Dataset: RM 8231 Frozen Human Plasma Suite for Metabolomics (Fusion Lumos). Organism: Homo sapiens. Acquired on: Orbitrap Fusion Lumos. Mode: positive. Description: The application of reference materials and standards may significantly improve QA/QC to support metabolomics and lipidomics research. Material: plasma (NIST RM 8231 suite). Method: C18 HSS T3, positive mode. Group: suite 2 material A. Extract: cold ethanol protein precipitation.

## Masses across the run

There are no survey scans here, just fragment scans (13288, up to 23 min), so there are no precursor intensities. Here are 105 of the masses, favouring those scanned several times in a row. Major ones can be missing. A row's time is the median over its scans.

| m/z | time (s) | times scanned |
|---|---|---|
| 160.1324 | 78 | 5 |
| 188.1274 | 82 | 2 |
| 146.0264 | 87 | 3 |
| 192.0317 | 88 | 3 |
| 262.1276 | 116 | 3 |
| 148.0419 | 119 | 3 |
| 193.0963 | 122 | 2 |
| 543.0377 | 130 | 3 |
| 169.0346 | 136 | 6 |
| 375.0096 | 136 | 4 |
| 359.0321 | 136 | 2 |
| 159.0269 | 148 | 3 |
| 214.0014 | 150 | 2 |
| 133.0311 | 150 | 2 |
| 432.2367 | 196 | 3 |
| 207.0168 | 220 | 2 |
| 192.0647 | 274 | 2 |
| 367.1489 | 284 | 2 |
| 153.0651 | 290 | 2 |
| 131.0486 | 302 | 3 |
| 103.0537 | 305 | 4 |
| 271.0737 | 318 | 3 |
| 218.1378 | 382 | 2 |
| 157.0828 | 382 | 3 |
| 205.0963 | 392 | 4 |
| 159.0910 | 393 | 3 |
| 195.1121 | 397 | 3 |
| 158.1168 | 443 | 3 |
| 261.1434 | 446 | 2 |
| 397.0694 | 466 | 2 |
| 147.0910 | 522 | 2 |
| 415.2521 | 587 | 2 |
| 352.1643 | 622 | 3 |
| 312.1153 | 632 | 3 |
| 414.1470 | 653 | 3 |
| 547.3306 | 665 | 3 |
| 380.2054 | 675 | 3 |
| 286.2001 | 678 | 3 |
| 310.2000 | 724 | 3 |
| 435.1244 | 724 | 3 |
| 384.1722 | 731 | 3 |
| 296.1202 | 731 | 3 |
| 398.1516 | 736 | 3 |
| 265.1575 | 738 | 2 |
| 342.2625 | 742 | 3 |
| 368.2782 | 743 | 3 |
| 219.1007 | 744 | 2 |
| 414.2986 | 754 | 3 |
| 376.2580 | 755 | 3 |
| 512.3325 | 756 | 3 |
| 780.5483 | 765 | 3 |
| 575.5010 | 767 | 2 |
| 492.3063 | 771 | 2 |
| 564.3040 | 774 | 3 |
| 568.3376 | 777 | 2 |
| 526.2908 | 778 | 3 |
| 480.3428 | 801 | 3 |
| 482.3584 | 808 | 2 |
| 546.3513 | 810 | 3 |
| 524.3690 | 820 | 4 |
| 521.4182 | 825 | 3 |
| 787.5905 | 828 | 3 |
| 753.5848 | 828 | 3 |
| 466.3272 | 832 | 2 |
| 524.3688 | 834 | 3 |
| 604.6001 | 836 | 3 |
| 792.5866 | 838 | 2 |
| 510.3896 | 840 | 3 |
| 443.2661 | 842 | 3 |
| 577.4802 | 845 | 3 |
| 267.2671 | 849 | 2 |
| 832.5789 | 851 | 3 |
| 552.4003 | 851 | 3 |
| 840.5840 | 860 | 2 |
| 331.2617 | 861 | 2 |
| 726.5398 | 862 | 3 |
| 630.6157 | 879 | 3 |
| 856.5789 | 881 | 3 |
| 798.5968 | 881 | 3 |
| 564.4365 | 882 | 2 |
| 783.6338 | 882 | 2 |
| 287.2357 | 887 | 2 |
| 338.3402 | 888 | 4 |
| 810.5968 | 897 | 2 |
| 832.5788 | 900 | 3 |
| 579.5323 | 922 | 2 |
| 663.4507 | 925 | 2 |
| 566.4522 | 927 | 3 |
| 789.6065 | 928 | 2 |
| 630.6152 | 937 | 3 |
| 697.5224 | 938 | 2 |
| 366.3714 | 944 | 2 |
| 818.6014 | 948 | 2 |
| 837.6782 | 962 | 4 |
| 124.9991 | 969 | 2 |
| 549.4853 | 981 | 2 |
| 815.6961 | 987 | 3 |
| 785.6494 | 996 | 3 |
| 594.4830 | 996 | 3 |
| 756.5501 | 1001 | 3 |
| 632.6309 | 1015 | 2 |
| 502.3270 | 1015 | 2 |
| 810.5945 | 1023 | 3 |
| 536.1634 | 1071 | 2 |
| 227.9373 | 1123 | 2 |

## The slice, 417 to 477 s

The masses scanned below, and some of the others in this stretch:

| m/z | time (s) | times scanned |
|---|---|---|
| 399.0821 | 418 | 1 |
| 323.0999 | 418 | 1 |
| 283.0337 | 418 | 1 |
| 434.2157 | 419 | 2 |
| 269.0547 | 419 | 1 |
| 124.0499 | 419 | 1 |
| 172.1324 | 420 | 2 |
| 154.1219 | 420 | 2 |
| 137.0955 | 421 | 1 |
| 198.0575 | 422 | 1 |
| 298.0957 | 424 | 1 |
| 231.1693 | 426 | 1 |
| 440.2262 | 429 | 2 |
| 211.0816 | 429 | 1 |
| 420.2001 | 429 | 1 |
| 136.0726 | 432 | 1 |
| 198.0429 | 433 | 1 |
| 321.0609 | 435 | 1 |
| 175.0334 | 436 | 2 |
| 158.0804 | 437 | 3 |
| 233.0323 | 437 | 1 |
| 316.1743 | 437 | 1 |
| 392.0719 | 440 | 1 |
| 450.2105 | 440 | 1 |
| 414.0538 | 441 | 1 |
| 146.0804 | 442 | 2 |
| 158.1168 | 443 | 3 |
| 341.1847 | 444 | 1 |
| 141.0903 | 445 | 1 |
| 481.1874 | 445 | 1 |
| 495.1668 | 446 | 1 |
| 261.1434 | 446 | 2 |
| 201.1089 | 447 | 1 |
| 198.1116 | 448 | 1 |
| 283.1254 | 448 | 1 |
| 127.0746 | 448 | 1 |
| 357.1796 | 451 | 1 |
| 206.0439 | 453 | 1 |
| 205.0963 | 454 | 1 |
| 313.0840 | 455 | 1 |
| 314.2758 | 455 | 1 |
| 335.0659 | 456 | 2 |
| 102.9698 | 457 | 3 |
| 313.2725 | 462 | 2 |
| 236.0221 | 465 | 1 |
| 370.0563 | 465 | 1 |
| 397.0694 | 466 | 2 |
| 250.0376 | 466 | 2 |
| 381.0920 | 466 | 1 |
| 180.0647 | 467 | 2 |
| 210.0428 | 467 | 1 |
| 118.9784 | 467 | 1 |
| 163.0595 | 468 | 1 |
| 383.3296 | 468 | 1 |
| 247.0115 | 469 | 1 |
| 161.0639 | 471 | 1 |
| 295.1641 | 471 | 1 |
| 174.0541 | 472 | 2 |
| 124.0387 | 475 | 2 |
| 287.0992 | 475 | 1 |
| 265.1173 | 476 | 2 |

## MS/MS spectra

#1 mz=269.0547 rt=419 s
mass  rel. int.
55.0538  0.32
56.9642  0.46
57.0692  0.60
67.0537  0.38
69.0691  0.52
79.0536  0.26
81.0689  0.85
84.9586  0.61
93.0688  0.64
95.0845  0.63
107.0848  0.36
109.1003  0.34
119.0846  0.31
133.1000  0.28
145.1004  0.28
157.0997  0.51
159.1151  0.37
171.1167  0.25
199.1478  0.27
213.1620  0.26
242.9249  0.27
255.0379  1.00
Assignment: Level 4: C11H13ClF3O2+.
Peaks:
- 55.0538 = C4H7+
- 57.0692 = C4H9+
- 67.0537 = C5H7+
- 69.0691 = C5H9+
- 79.0536 = C6H7+
- 81.0689 = C6H9+
- 93.0688 = C7H9+
- 95.0845 = C7H11+
- 107.0848 = C8H11+
- 109.1003 = C8H13+
- 119.0846 = C9H11+
- 133.1000 = C10H13+
- 145.1004 = C11H13+
- 255.0379 = C10H11ClF3O2+ (loss of CH2)

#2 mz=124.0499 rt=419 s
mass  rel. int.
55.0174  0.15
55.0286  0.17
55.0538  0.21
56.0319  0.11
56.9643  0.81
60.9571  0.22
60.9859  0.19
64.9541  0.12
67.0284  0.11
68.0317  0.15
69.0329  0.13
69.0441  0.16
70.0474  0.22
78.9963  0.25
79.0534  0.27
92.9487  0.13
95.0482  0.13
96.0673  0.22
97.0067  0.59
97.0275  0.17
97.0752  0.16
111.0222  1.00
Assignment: Tentative composition C5H6N3O+. Possibly formed in the source. Much of the strong signal is not assigned to this ion.

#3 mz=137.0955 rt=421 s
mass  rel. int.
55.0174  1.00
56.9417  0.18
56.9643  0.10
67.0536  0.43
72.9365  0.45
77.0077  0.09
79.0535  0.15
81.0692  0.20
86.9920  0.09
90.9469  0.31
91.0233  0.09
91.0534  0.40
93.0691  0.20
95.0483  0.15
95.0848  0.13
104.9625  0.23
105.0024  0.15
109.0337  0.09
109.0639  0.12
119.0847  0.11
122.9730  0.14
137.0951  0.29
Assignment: Ion formula C9H13O+; adduct and structure open. This ion alone may not settle the call. (p = 0.98).
Peaks:
- 55.0174 = C3H3O+ (loss of C6H10)
- 67.0536 = C5H7+ (loss of C4H6O)
- 79.0535 = C6H7+ (loss of C3H6O)
- 81.0692 = C6H9+ (loss of C3H4O)
- 91.0534 = C7H7+ (loss of C2H6O)
- 93.0691 = C7H9+ (loss of C2H4O)
- 95.0483 = C6H7O+ (loss of C3H6)
- 95.0848 = C7H11+ (loss of C2H2O)
- 109.0639 = C7H9O+ (loss of C2H4)
- 119.0847 = C9H11+ (loss of H2O)
- 137.0951 = precursor

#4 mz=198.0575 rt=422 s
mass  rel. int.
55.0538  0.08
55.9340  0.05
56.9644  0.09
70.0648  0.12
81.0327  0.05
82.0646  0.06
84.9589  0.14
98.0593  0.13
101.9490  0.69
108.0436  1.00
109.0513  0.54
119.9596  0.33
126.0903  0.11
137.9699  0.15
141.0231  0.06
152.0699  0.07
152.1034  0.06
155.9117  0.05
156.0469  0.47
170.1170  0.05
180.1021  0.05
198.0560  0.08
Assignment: Ion formula C9H12NO2S+; adduct and structure open. (p = 0.99).
Peaks:
- 55.0538 = C4H7+
- 70.0648 = C4H8N+
- 81.0327 = C5H5O+
- 82.0646 = C5H8N+
- 98.0593 = C5H8NO+ (loss of C4H4OS)
- 108.0436 = C6H6NO+ (loss of C3H6OS)
- 109.0513 = C6H7NO+•
- 126.0903 = C7H12NO+ (loss of C2OS)
- 152.0699 = C8H10NO2+ (loss of CH2S)
- 156.0469 = C7H10NOS+ (loss of C2H2O)
- 198.0560 = precursor

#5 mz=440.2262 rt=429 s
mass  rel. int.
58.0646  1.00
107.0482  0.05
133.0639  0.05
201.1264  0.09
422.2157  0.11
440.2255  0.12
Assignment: Ion formula C22H34NO8+; adduct and structure open. (p = 0.99). Likely class: Organooxygen compounds.
Peaks:
- 58.0646 = C3H8N+
- 107.0482 = C7H7O+
- 133.0639 = C9H9O+
- 201.1264 = C14H17O+
- 422.2157 = C22H32NO7+ (loss of H2O)
- 440.2255 = precursor

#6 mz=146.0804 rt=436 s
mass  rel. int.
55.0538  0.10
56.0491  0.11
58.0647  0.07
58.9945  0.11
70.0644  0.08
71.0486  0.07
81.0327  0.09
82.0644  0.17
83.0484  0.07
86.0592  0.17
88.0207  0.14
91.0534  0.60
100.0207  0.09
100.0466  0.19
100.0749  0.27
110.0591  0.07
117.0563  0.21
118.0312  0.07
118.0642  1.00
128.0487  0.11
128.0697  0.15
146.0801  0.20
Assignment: Tentative composition C6H12NO3+.

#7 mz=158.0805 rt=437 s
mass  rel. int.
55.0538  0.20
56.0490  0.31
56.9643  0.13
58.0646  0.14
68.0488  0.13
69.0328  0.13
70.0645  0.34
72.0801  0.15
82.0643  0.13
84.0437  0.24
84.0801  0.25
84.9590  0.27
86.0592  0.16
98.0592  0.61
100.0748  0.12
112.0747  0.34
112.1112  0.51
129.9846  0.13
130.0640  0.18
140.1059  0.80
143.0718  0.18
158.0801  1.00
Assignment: C7H12NO3+; most likely C7H11NO3 as [M+H]+. No structure assigned. (p = 0.76).
Peaks:
- 55.0538 = C4H7+
- 56.0490 = C3H6N+
- 58.0646 = C3H8N+
- 68.0488 = C4H6N+ (loss of C3H6O3)
- 69.0328 = C4H5O+ (loss of C3H7NO2)
- 70.0645 = C4H8N+ (loss of C3H4O3)
- 72.0801 = C4H10N+ (loss of C3H2O3)
- 82.0643 = C5H8N+ (loss of C2H4O3)
- 84.0437 = C4H6NO+ (loss of C3H6O2)
- 84.0801 = C5H10N+ (loss of C2H2O3)
- 86.0592 = C4H8NO+ (loss of C3H4O2)
- 98.0592 = C5H8NO+ (loss of C2H4O2)
- 100.0748 = C5H10NO+ (loss of C2H2O2)
- 112.0747 = C6H10NO+ (loss of CH2O2)
- 158.0801 = precursor

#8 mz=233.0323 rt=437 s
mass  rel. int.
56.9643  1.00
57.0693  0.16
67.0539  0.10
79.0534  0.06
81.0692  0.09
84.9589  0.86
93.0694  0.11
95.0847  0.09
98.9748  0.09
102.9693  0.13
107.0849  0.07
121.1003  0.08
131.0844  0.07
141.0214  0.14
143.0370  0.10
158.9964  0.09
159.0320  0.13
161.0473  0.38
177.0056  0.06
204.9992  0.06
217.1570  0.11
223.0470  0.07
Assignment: Reads as calcium adduct ion (CaC7H13O6+). (p = 0.51)

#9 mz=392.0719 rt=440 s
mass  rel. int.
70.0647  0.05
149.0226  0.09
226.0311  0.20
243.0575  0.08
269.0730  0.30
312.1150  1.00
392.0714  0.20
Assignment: C17H18N3O4S2+; most likely C17H17N3O4S2 as [M+H]+. No structure assigned. (p = 0.99). Likely class: Benzothiazepines.
Peaks:
- 70.0647 = C4H8N+
- 149.0226 = C8H5O3+
- 243.0575 = C13H11N2OS+
- 269.0730 = C15H13N2OS+
- 312.1150 = C17H18N3OS+ (loss of SO3)
- 392.0714 = precursor
Chance of each structure for C17H17N3O4S2 [M+H]+:
- O=S(=O)(O)Oc1ccc2c(c1)Sc1ccccc1C(N1CCNCC1)=N2 (in silico) (22%)
- other (78%)

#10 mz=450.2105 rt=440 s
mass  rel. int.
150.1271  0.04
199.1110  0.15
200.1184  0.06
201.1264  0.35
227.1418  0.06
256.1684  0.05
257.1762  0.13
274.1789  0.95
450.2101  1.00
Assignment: C23H32NO8+; most likely C23H31NO8 as [M+H]+. No structure assigned. (p = 0.80).
Peaks:
- 150.1271 = C10H16N+
- 199.1110 = C14H15O+
- 201.1264 = C14H17O+
- 227.1418 = C16H19O+
- 256.1684 = C17H22NO+
- 257.1762 = C17H23NO+•
- 274.1789 = C17H24NO2+
- 450.2101 = precursor
Chance of each structure for C23H31NO8 [M+H]+:
- C[N+]1([O-])CCC23CCCCC2C1Cc1ccc(OC2OC(C(=O)O)C(O)C(O)C2O)cc13 (in silico) (11%)
- CN1CCC23CCCCC2C1C(O)c1ccc(OC2OC(C(=O)O)C(O)C(O)C2O)cc13 (11%)
- other (78%)

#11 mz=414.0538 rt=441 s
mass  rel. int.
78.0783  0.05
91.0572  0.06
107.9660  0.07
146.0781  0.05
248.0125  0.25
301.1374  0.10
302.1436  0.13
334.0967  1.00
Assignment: Appears at about the same time as scan 9, and together they fit one molecule, C17H17N3O4S2, as [M+H]+ there and [M+Na]+ here. The ion is then C17H17N3NaO4S2+.
Peaks:
- 91.0572 = C4H11S+
- 334.0967 = C17H17N3NaOS+ (loss of SO3)

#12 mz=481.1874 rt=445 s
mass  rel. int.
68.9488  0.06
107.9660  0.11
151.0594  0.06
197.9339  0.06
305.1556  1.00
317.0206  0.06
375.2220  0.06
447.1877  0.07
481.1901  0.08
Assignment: Neutral losses: C6H8O6 to 305.1556. Small ions: 151.0594 C5H11O5+. No formula scored well. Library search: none.

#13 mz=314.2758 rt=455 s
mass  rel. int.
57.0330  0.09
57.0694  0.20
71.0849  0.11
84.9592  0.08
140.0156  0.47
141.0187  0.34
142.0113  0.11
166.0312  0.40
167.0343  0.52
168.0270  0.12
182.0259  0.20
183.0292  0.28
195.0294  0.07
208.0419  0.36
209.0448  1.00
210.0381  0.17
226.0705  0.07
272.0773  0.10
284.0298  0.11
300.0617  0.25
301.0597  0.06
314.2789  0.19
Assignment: Tentative composition C19H37O3+. What was isolated is the M+1 isotope of that ion.

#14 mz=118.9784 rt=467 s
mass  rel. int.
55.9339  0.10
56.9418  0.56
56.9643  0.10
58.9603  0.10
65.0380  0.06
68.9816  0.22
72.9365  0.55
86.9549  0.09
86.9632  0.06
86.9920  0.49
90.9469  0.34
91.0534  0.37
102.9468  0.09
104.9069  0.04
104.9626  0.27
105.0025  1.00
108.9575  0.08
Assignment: Reads as iron adduct ion (FeC2H7O2+). (p = 0.97)

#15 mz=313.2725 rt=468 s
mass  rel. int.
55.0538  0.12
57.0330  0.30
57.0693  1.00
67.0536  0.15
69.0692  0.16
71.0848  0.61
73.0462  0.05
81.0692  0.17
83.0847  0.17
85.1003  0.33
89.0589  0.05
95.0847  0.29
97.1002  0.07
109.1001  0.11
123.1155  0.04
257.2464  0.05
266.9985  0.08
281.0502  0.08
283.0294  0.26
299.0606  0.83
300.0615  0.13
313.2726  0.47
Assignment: A weak lead: MG 16:0, C19H38O4, [M+H-H2O]+. (p = 0.63).
Peaks:
- 55.0538 = C4H7+
- 57.0330 = C3H5O+
- 57.0693 = C4H9+
- 67.0536 = C5H7+
- 69.0692 = C5H9+
- 71.0848 = C5H11+
- 81.0692 = C6H9+
- 83.0847 = C6H11+
- 85.1003 = C6H13+
- 95.0847 = C7H11+
- 97.1002 = C7H13+
- 109.1001 = C8H13+
- 123.1155 = C9H15+
- 257.2464 = C16H33O2+ (loss of C3H4O)
- 313.2726 = precursor

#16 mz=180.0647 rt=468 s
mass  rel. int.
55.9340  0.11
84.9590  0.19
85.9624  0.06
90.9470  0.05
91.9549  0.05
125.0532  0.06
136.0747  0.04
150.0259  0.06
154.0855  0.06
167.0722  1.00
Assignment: Tentative composition C9H10NO3+. Much of the strong signal is not assigned to this ion.

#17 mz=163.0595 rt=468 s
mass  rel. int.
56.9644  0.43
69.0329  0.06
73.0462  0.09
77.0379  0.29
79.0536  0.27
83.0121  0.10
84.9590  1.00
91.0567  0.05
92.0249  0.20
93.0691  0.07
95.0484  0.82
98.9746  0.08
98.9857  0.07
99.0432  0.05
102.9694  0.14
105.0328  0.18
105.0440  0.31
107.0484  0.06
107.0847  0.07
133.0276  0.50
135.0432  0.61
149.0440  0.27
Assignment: Tentative composition C6H11O5+.

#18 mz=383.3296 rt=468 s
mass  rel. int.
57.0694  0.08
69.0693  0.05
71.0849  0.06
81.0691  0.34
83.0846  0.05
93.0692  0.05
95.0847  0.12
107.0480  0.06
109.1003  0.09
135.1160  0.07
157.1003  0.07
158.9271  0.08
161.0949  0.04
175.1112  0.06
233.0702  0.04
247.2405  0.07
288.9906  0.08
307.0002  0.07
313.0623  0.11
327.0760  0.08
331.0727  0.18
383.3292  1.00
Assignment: C27H43O+; most likely C27H42O as [M+H]+. No structure assigned. (p = 0.88). Likely class: Steroids and steroid derivatives.
Peaks:
- 57.0694 = C4H9+
- 69.0693 = C5H9+
- 71.0849 = C5H11+
- 81.0691 = C6H9+
- 83.0846 = C6H11+
- 93.0692 = C7H9+
- 95.0847 = C7H11+
- 107.0480 = C7H7O+
- 109.1003 = C8H13+
- 135.1160 = C10H15+
- 157.1003 = C12H13+
- 161.0949 = C11H13O+
- 175.1112 = C12H15O+
- 247.2405 = C18H31+
- 383.3292 = precursor
Chance of each structure for C27H42O [M+H]+:
- 3,5-cholestadien-7-one, CC(C)CCCC(C)C1CCC2C3C(=O)C=C4C=CCCC4(C)C3CCC12C (18%)
- CC(C)CCCC(C)C1CCC2C3=CC=C4CC(=O)CCC4(C)C3CCC21C (15%)
- CC(C)CCCC(C)C1CCC2C3C(C=O)=C4C=CCCC4(C)C3CCC12C (4%)
- other (63%)

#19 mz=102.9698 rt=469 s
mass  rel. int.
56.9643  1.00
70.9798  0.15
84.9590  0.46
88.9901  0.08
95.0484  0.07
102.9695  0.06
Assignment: Reads as calcium adduct ion (CaCH3O3+). (p = 0.91)

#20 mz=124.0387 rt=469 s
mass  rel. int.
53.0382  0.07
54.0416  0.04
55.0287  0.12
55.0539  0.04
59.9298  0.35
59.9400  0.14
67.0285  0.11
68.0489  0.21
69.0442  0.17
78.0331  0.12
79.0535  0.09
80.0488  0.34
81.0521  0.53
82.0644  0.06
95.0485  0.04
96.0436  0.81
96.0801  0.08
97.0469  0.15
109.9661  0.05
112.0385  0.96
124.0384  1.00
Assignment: C6H6NO2+; most likely C6H5NO2 as [M+H]+. No structure assigned. (p = 0.79).
Peaks:
- 53.0382 = C4H5+ (loss of C2HNO2)
- 68.0489 = C4H6N+ (loss of C2O2)
- 78.0331 = C5H4N+ (loss of CH2O2)
- 80.0488 = C5H6N+ (loss of CO2)
- 96.0436 = C5H6NO+ (loss of CO)
- 124.0384 = precursor

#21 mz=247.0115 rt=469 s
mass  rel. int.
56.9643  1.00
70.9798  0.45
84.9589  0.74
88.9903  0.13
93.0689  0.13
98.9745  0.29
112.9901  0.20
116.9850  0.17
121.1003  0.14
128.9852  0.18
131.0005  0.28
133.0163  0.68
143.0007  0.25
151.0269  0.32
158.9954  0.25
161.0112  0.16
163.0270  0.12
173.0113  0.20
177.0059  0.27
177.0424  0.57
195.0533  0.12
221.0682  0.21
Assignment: Reads as calcium adduct ion (CaC7H11O7+). (p = 0.66)

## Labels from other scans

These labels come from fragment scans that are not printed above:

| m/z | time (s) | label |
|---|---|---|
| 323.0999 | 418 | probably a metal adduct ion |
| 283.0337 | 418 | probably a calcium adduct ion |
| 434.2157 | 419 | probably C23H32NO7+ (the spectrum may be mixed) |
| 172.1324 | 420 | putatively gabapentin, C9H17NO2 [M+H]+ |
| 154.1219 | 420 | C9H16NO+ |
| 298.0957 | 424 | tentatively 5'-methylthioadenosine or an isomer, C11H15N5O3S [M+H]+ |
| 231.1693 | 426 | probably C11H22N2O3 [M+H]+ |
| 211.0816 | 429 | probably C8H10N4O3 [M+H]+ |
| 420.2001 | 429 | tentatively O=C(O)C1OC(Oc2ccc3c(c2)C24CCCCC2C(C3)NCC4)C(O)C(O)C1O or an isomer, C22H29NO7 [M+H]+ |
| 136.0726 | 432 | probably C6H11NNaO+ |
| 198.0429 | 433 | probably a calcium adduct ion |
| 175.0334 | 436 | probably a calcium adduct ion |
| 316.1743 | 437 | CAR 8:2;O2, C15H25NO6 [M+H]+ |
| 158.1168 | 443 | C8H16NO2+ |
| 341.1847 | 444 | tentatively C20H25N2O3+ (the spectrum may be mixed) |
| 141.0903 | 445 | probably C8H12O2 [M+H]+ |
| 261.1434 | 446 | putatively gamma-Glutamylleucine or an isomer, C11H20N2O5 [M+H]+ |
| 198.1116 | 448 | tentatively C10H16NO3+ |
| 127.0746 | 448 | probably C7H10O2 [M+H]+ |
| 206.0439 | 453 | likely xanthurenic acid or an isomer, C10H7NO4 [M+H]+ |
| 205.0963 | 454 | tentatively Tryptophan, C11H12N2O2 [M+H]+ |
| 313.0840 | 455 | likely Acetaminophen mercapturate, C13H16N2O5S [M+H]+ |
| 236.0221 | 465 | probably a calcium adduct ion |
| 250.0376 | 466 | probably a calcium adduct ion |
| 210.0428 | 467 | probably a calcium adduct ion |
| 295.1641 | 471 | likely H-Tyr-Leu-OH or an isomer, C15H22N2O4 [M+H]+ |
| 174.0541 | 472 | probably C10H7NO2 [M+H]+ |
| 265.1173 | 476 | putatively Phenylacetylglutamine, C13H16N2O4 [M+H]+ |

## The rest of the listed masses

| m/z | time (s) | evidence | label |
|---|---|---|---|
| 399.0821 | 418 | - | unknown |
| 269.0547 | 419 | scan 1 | C11H13ClF3O2+ |
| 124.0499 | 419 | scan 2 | tentatively C5H6N3O+ (the spectrum may be mixed) |
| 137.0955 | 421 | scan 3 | probably C9H13O+ |
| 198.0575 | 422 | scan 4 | C9H12NO2S+ |
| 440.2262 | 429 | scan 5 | C22H34NO8+ |
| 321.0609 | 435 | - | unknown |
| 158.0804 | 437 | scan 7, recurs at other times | probably C7H11NO3 [M+H]+ (perhaps background, or a peak's tail) |
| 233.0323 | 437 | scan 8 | probably a calcium adduct ion |
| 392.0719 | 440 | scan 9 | probably C17H17N3O4S2 [M+H]+ |
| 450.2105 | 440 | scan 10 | probably C23H31NO8 [M+H]+ |
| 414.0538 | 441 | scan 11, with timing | probably [M+Na]+ of the molecule that gives 392.0719 (C17H17N3O4S2) |
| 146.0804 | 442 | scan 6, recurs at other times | tentatively C6H12NO3+ (perhaps background, or a peak's tail) |
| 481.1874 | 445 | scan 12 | unknown |
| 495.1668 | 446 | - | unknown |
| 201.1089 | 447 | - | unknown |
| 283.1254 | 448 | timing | probably [M+Na]+ of the molecule that gives 261.1434 (putatively gamma-Glutamylleucine or an isomer) |
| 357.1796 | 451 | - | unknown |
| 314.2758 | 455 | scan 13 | perhaps an isotope peak of C19H37O3+ |
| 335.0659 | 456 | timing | probably [M+Na]+ of the molecule that gives 313.0840 (likely Acetaminophen mercapturate) |
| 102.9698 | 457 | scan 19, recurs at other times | probably a calcium adduct ion (perhaps background, or a peak's tail) |
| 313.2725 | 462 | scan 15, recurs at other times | tentatively MG 16:0, C19H38O4 [M+H-H2O]+ (perhaps background, or a peak's tail) |
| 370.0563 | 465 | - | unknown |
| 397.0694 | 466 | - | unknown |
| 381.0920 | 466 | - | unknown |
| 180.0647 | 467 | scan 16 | tentatively C9H10NO3+ (the spectrum may be mixed) |
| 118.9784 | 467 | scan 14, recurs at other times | probably an iron adduct ion (perhaps background, or a peak's tail) |
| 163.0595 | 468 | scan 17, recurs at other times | tentatively C6H11O5+ (perhaps background, or a peak's tail) |
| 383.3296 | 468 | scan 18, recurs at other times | probably C27H42O [M+H]+ (perhaps background, or a peak's tail) |
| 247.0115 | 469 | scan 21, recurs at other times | probably a calcium adduct ion (perhaps background, or a peak's tail) |
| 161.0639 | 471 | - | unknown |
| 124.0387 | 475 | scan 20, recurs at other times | probably C6H5NO2 [M+H]+ (perhaps background, or a peak's tail) |
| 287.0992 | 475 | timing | probably [M+Na]+ of the molecule that gives 265.1173 (putatively Phenylacetylglutamine) |

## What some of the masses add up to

- At 440 s, 2 masses probably come from one molecule, C17H17N3O4S2: 392.0719 [M+H]+ and 414.0538 [M+Na]+.
- At 446 s, 2 masses probably come from one molecule, putatively gamma-Glutamylleucine or an isomer (C11H20N2O5): 261.1434 [M+H]+ and 283.1254 [M+Na]+.
- At 455 s, 2 masses probably come from one molecule, likely Acetaminophen mercapturate (C13H16N2O5S): 313.0840 [M+H]+ and 335.0659 [M+Na]+.
- At 476 s, 2 masses probably come from one molecule, putatively Phenylacetylglutamine (C13H16N2O4): 265.1173 [M+H]+ and 287.0992 [M+Na]+.